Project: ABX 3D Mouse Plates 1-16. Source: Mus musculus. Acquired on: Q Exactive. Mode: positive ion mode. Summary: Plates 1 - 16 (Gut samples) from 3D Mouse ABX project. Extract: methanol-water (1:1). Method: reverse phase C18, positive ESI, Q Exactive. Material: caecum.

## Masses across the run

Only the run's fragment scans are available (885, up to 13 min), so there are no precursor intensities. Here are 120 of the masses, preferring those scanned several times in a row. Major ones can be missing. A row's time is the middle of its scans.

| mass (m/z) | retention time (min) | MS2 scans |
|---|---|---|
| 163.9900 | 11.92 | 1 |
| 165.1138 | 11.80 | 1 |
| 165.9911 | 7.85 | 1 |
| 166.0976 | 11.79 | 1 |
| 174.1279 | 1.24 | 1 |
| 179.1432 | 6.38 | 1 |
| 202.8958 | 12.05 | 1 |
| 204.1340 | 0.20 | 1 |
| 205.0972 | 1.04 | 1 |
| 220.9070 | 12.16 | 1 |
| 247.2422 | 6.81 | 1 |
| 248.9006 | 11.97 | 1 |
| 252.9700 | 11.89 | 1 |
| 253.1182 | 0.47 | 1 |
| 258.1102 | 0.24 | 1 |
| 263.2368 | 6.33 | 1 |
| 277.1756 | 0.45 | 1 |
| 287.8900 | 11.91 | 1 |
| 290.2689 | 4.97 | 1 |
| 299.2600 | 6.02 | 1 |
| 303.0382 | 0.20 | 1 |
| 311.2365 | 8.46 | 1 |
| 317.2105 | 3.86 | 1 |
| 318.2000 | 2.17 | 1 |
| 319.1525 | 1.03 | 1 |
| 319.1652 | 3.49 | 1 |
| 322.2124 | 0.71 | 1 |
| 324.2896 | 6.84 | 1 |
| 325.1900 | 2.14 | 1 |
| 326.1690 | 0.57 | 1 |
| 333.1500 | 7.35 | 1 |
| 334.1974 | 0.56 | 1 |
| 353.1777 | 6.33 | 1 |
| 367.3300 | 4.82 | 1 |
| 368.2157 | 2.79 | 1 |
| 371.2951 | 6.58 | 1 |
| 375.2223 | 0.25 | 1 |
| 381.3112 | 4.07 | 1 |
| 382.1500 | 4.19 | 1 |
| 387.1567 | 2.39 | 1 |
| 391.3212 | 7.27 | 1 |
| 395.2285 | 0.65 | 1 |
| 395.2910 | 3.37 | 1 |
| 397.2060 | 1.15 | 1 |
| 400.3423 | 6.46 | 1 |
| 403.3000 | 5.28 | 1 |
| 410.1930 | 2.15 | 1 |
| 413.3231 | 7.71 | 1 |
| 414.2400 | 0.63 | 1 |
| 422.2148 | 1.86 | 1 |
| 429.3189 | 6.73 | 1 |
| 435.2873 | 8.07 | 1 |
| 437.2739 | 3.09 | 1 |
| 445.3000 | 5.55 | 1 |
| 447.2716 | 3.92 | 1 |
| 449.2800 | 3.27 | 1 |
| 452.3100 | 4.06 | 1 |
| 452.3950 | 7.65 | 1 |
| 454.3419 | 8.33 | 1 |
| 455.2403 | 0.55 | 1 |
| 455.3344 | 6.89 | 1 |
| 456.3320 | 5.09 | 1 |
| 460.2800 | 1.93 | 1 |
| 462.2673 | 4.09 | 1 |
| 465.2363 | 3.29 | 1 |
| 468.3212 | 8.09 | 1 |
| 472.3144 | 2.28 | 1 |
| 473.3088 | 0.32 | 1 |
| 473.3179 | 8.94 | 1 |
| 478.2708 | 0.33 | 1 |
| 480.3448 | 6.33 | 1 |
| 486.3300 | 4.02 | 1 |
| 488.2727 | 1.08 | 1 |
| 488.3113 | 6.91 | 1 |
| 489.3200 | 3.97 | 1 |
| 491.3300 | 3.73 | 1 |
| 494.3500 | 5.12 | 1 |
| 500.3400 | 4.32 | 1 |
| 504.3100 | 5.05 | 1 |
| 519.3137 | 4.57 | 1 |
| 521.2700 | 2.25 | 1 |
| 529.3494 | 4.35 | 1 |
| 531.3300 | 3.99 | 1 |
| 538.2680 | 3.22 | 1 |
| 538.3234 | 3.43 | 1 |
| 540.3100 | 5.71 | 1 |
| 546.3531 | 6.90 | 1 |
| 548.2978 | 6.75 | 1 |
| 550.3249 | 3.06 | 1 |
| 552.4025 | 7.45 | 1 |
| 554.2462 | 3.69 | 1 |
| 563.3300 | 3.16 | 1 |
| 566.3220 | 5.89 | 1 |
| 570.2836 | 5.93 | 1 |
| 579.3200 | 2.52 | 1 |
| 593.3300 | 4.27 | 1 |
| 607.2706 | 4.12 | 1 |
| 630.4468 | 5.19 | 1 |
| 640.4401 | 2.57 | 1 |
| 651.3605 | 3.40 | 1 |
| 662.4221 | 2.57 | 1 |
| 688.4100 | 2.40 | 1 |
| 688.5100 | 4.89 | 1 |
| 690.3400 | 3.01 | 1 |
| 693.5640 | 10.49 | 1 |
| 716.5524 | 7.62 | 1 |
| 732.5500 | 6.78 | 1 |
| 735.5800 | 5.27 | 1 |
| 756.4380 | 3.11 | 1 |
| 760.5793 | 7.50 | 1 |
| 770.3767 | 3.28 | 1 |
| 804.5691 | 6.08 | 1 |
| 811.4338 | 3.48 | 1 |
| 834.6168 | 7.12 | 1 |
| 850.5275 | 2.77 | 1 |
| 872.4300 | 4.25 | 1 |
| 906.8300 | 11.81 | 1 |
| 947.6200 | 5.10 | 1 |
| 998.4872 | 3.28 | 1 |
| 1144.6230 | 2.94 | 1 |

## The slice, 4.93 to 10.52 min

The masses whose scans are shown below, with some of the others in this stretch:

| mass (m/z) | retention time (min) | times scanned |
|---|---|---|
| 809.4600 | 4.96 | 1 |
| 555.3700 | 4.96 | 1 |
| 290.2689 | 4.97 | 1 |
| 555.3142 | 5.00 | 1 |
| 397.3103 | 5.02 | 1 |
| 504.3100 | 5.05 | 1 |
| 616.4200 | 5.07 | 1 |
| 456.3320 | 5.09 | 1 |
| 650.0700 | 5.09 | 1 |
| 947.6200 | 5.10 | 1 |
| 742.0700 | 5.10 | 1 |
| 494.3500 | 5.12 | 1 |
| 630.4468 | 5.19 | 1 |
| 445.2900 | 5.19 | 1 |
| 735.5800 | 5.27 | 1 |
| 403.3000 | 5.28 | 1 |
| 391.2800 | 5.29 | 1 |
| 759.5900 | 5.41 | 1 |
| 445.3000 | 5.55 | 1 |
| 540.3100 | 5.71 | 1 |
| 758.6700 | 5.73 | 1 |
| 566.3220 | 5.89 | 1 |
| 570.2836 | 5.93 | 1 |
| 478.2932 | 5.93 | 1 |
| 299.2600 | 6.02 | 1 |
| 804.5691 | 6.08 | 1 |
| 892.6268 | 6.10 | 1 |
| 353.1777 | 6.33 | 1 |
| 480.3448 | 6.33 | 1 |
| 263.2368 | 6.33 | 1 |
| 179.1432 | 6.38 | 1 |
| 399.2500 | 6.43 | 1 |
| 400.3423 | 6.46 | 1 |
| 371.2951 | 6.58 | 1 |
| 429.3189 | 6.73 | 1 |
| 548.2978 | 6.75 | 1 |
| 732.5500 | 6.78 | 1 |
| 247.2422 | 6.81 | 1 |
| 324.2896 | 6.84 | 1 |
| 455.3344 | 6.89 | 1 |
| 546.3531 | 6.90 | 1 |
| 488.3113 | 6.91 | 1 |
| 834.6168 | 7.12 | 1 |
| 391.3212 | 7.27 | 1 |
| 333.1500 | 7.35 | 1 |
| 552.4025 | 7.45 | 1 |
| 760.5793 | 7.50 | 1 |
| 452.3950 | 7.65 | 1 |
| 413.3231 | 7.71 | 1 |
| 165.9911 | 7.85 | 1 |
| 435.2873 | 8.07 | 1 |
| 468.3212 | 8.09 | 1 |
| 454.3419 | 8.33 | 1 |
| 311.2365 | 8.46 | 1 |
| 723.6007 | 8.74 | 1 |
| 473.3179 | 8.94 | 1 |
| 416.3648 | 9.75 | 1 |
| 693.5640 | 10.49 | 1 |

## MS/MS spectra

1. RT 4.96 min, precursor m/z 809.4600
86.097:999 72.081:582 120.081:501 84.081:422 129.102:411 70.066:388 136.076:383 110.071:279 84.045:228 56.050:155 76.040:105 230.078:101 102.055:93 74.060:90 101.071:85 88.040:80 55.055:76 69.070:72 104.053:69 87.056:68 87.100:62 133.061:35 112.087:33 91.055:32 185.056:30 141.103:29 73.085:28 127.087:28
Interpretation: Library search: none. No confident formula. Fragments with one fitting formula: 129.102 C6H13N2O+, 120.081 C8H10N+, 86.097 C5H12N+, 84.081 C5H10N+, 72.081 C4H10N+.

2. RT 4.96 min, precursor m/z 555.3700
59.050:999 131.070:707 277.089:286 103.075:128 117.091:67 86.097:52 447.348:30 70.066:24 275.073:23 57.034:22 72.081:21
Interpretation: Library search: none. No confident formula. Fragments with one fitting formula: 131.070 C6H11O3+, 117.091 C6H13O2+, 103.075 C5H11O2+, 86.097 C5H12N+, 59.050 C3H7O+.

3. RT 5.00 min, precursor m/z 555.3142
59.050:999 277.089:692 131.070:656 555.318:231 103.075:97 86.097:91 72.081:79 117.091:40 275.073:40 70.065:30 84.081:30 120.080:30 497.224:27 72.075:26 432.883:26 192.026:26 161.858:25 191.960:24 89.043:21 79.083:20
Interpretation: Tentative composition C27H48NaO10+. A better scan would help confirm this. Estimated probability 0.68.

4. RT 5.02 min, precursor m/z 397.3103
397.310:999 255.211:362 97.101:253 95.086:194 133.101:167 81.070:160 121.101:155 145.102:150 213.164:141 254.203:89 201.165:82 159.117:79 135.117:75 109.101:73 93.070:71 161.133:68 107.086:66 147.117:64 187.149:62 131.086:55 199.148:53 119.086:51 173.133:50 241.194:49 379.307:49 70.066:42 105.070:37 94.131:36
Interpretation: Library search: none. No confident formula. Fragments with one fitting formula: 133.101 C10H13+, 121.101 C9H13+, 97.101 C7H13+, 95.086 C7H11+, 81.070 C6H9+.

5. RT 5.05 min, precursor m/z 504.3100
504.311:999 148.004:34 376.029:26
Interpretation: Ion C27H47NNaO4S+, likely [M+Na]+ of C27H47NO4S; structure open. Another ion of the same compound would help confirm this. Estimated probability 0.88.

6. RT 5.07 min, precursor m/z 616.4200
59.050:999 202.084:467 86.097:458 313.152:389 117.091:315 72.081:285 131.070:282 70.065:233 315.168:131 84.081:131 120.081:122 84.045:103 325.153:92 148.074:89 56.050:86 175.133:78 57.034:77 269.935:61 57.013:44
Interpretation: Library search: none. Tentative formulas, best first: C36H58NO7+ 0.49. Fragments with one fitting formula: 131.070 C6H11O3+, 117.091 C6H13O2+, 86.097 C5H12N+, 72.081 C4H10N+, 59.050 C3H7O+.

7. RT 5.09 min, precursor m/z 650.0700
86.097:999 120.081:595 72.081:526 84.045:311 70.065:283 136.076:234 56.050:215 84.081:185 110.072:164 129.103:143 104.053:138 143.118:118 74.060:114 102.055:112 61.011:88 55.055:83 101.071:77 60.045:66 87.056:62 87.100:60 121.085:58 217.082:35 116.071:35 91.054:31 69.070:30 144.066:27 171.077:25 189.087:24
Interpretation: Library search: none. No confident formula. Fragments with one fitting formula: 120.081 C8H10N+, 86.097 C5H12N+, 84.045 C4H6NO+, 72.081 C4H10N+, 70.065 C4H8N+.

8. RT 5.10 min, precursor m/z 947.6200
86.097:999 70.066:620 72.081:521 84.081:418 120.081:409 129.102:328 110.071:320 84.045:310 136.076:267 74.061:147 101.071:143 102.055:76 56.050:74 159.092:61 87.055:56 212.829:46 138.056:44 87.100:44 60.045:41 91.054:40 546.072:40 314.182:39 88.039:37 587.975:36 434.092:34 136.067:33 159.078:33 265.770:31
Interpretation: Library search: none. No confident formula. Fragments with one fitting formula: 120.081 C8H10N+, 86.097 C5H12N+, 84.081 C5H10N+, 72.081 C4H10N+, 70.066 C4H8N+.

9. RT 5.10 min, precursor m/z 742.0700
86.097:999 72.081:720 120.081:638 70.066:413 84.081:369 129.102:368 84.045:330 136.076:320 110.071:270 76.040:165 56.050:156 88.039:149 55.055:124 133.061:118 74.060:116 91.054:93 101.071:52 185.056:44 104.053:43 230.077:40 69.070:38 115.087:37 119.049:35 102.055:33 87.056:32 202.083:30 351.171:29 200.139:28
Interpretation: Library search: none. No confident formula. Fragments with one fitting formula: 120.081 C8H10N+, 86.097 C5H12N+, 84.081 C5H10N+, 72.081 C4H10N+, 70.066 C4H8N+.

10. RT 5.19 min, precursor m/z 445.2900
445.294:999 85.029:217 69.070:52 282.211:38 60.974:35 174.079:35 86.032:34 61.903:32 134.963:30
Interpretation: Tentative composition C25H42NaO5+. Another ion of the same compound would help confirm this. Estimated probability 0.54.

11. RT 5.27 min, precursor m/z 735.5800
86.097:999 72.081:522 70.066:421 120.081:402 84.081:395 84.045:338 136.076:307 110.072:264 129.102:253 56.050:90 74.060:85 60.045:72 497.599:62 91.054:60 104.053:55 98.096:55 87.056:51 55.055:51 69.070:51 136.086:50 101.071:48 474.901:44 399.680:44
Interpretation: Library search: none. No confident formula. Fragments with one fitting formula: 120.081 C8H10N+, 86.097 C5H12N+, 84.081 C5H10N+, 72.081 C4H10N+, 70.066 C4H8N+.

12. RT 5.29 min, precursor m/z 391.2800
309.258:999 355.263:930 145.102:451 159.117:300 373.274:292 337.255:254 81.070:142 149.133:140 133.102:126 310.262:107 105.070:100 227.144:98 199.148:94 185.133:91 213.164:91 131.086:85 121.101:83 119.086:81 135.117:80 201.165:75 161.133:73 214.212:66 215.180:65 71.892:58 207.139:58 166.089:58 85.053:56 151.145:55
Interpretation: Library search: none. No confident formula. Fragments with one fitting formula: 159.117 C12H15+, 149.133 C11H17+, 145.102 C11H13+, 133.102 C10H13+, 81.070 C6H9+.

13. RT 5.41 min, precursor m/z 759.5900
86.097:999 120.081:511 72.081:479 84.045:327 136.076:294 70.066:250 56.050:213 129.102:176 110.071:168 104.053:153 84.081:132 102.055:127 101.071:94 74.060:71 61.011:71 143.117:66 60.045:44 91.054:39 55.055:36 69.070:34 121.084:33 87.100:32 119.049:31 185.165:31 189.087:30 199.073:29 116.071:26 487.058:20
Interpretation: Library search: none. No confident formula. Fragments with one fitting formula: 120.081 C8H10N+, 86.097 C5H12N+, 84.045 C4H6NO+, 72.081 C4H10N+, 70.066 C4H8N+.

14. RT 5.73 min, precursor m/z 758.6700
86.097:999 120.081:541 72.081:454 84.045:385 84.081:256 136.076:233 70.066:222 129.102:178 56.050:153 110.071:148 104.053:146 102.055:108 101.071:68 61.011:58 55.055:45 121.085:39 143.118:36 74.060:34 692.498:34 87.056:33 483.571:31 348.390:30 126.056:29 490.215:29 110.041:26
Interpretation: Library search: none. No confident formula. Fragments with one fitting formula: 120.081 C8H10N+, 86.097 C5H12N+, 84.081 C5H10N+, 84.045 C4H6NO+, 72.081 C4H10N+.

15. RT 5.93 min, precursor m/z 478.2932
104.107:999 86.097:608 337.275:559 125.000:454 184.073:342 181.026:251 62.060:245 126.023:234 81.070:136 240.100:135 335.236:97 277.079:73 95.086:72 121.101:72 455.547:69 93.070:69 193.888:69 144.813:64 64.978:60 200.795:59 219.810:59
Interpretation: Fragments: 104.107 C5H14NO+, 86.097 C5H12N+. Composition C23H45NO7P+; not identified further. Estimated probability 1.00.

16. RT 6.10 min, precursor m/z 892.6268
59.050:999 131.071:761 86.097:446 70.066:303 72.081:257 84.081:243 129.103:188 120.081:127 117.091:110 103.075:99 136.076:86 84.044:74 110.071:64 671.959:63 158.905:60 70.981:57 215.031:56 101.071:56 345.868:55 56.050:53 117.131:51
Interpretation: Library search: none. No confident formula. Fragments with one fitting formula: 131.071 C6H11O3+, 86.097 C5H12N+, 72.081 C4H10N+, 70.066 C4H8N+, 59.050 C3H7O+.

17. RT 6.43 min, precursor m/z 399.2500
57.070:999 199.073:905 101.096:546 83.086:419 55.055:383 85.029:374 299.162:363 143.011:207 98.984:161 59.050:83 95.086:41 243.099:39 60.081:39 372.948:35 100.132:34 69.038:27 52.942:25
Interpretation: Composition C18H40O7P+; not identified further. Estimated probability 1.00.

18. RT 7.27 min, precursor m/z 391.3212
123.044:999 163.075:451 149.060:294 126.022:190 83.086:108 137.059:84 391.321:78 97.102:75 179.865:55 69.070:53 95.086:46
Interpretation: Assigned product ions: 163.075 C10H11O2+, 149.060 C9H9O2+, 123.044 C7H7O2+. Tentative composition C25H43O3+. Estimated probability 0.65.
Ranked candidates for C25H42O3 [M+H]+:
1-(3,5-dihydroxyphenyl)nonadecan-2-one, CCCCCCCCCCCCCCCCCC(=O)Cc1cc(O)cc(O)c1 0.13
OCCCCCCCCC=CCCCCCCCCCc1cc(O)cc(O)c1 (in silico) 0.07
2-[(Z,2S)-2-hydroxynonadec-14-enyl]benzene-1,4-diol, CCCCC=CCCCCCCCCCCCC(O)Cc1cc(O)ccc1O 0.03
other 0.77

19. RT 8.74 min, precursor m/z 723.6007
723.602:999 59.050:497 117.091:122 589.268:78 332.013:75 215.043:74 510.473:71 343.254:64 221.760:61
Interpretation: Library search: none. No confident formula. Fragments with one fitting formula: 117.091 C6H13O2+, 59.050 C3H7O+.

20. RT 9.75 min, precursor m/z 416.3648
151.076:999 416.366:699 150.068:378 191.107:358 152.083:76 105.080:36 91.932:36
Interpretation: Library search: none. Tentative formulas, best first: C24H51NO2P+ 0.12.

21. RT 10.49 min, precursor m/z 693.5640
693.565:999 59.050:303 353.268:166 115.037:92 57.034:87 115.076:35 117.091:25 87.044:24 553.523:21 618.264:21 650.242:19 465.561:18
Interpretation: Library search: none. Tentative formulas, best first: C40H78NaO7+ 0.27. Fragments with one fitting formula: 115.076 C6H11O2+, 87.044 C4H7O2+, 59.050 C3H7O+, 57.034 C3H5O+.

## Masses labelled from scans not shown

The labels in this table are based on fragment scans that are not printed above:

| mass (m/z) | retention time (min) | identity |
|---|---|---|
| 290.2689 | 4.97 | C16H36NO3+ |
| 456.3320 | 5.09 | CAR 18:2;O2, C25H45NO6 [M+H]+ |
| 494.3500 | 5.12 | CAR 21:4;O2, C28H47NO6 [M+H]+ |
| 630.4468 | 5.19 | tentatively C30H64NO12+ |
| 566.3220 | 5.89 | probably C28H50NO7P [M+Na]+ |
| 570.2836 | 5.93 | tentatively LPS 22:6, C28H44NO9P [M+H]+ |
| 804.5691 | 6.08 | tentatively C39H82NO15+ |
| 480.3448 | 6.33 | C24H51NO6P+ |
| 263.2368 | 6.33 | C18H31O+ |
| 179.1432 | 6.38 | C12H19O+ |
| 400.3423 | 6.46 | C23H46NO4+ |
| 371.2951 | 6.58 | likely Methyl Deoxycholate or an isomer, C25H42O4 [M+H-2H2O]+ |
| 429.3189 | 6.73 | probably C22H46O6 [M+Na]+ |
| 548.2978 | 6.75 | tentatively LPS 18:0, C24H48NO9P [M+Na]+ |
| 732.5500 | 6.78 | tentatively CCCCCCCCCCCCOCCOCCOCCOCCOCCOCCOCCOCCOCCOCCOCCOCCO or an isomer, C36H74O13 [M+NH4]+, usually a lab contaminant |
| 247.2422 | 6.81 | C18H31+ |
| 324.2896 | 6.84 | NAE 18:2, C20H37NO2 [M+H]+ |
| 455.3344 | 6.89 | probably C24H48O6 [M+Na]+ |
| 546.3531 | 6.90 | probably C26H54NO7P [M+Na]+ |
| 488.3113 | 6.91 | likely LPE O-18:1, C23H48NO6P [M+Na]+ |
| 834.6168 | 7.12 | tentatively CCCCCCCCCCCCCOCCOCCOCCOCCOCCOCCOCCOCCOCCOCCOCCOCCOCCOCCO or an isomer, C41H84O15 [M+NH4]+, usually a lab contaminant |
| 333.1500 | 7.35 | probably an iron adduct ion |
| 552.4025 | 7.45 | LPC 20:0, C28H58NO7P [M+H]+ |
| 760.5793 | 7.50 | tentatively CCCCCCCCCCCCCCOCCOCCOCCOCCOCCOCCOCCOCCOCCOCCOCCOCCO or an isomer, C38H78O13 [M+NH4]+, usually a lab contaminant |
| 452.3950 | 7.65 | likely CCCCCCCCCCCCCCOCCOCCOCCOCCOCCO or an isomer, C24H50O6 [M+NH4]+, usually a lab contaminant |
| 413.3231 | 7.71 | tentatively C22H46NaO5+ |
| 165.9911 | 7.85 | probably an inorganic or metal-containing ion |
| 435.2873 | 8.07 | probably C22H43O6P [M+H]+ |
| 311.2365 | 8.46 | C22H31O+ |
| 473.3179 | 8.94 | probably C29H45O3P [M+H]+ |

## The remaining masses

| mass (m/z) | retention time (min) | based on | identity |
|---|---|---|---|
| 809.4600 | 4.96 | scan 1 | unknown |
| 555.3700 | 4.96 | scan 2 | unknown |
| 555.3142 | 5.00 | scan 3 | tentatively C27H48NaO10+ |
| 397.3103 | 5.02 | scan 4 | unknown |
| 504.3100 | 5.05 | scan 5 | probably C27H47NO4S [M+Na]+ |
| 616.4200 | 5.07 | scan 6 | unknown |
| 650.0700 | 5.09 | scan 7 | unknown |
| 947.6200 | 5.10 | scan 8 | unknown |
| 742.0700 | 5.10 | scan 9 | unknown |
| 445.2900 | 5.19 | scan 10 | tentatively C25H42NaO5+ |
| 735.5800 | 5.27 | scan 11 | unknown |
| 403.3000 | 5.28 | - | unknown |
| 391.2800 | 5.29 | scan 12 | unknown |
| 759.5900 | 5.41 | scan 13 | unknown |
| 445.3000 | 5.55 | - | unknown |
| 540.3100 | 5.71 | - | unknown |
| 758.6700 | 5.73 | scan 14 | unknown |
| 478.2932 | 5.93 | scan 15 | C23H45NO7P+ |
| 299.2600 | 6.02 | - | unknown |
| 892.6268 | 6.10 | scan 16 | unknown |
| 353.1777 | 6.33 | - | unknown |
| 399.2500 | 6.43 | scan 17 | C18H40O7P+ |
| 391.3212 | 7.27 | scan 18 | tentatively C25H43O3+ |
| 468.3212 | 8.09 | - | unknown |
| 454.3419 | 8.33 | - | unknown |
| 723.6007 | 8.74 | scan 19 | unknown |
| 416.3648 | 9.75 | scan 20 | unknown |
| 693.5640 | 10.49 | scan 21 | unknown |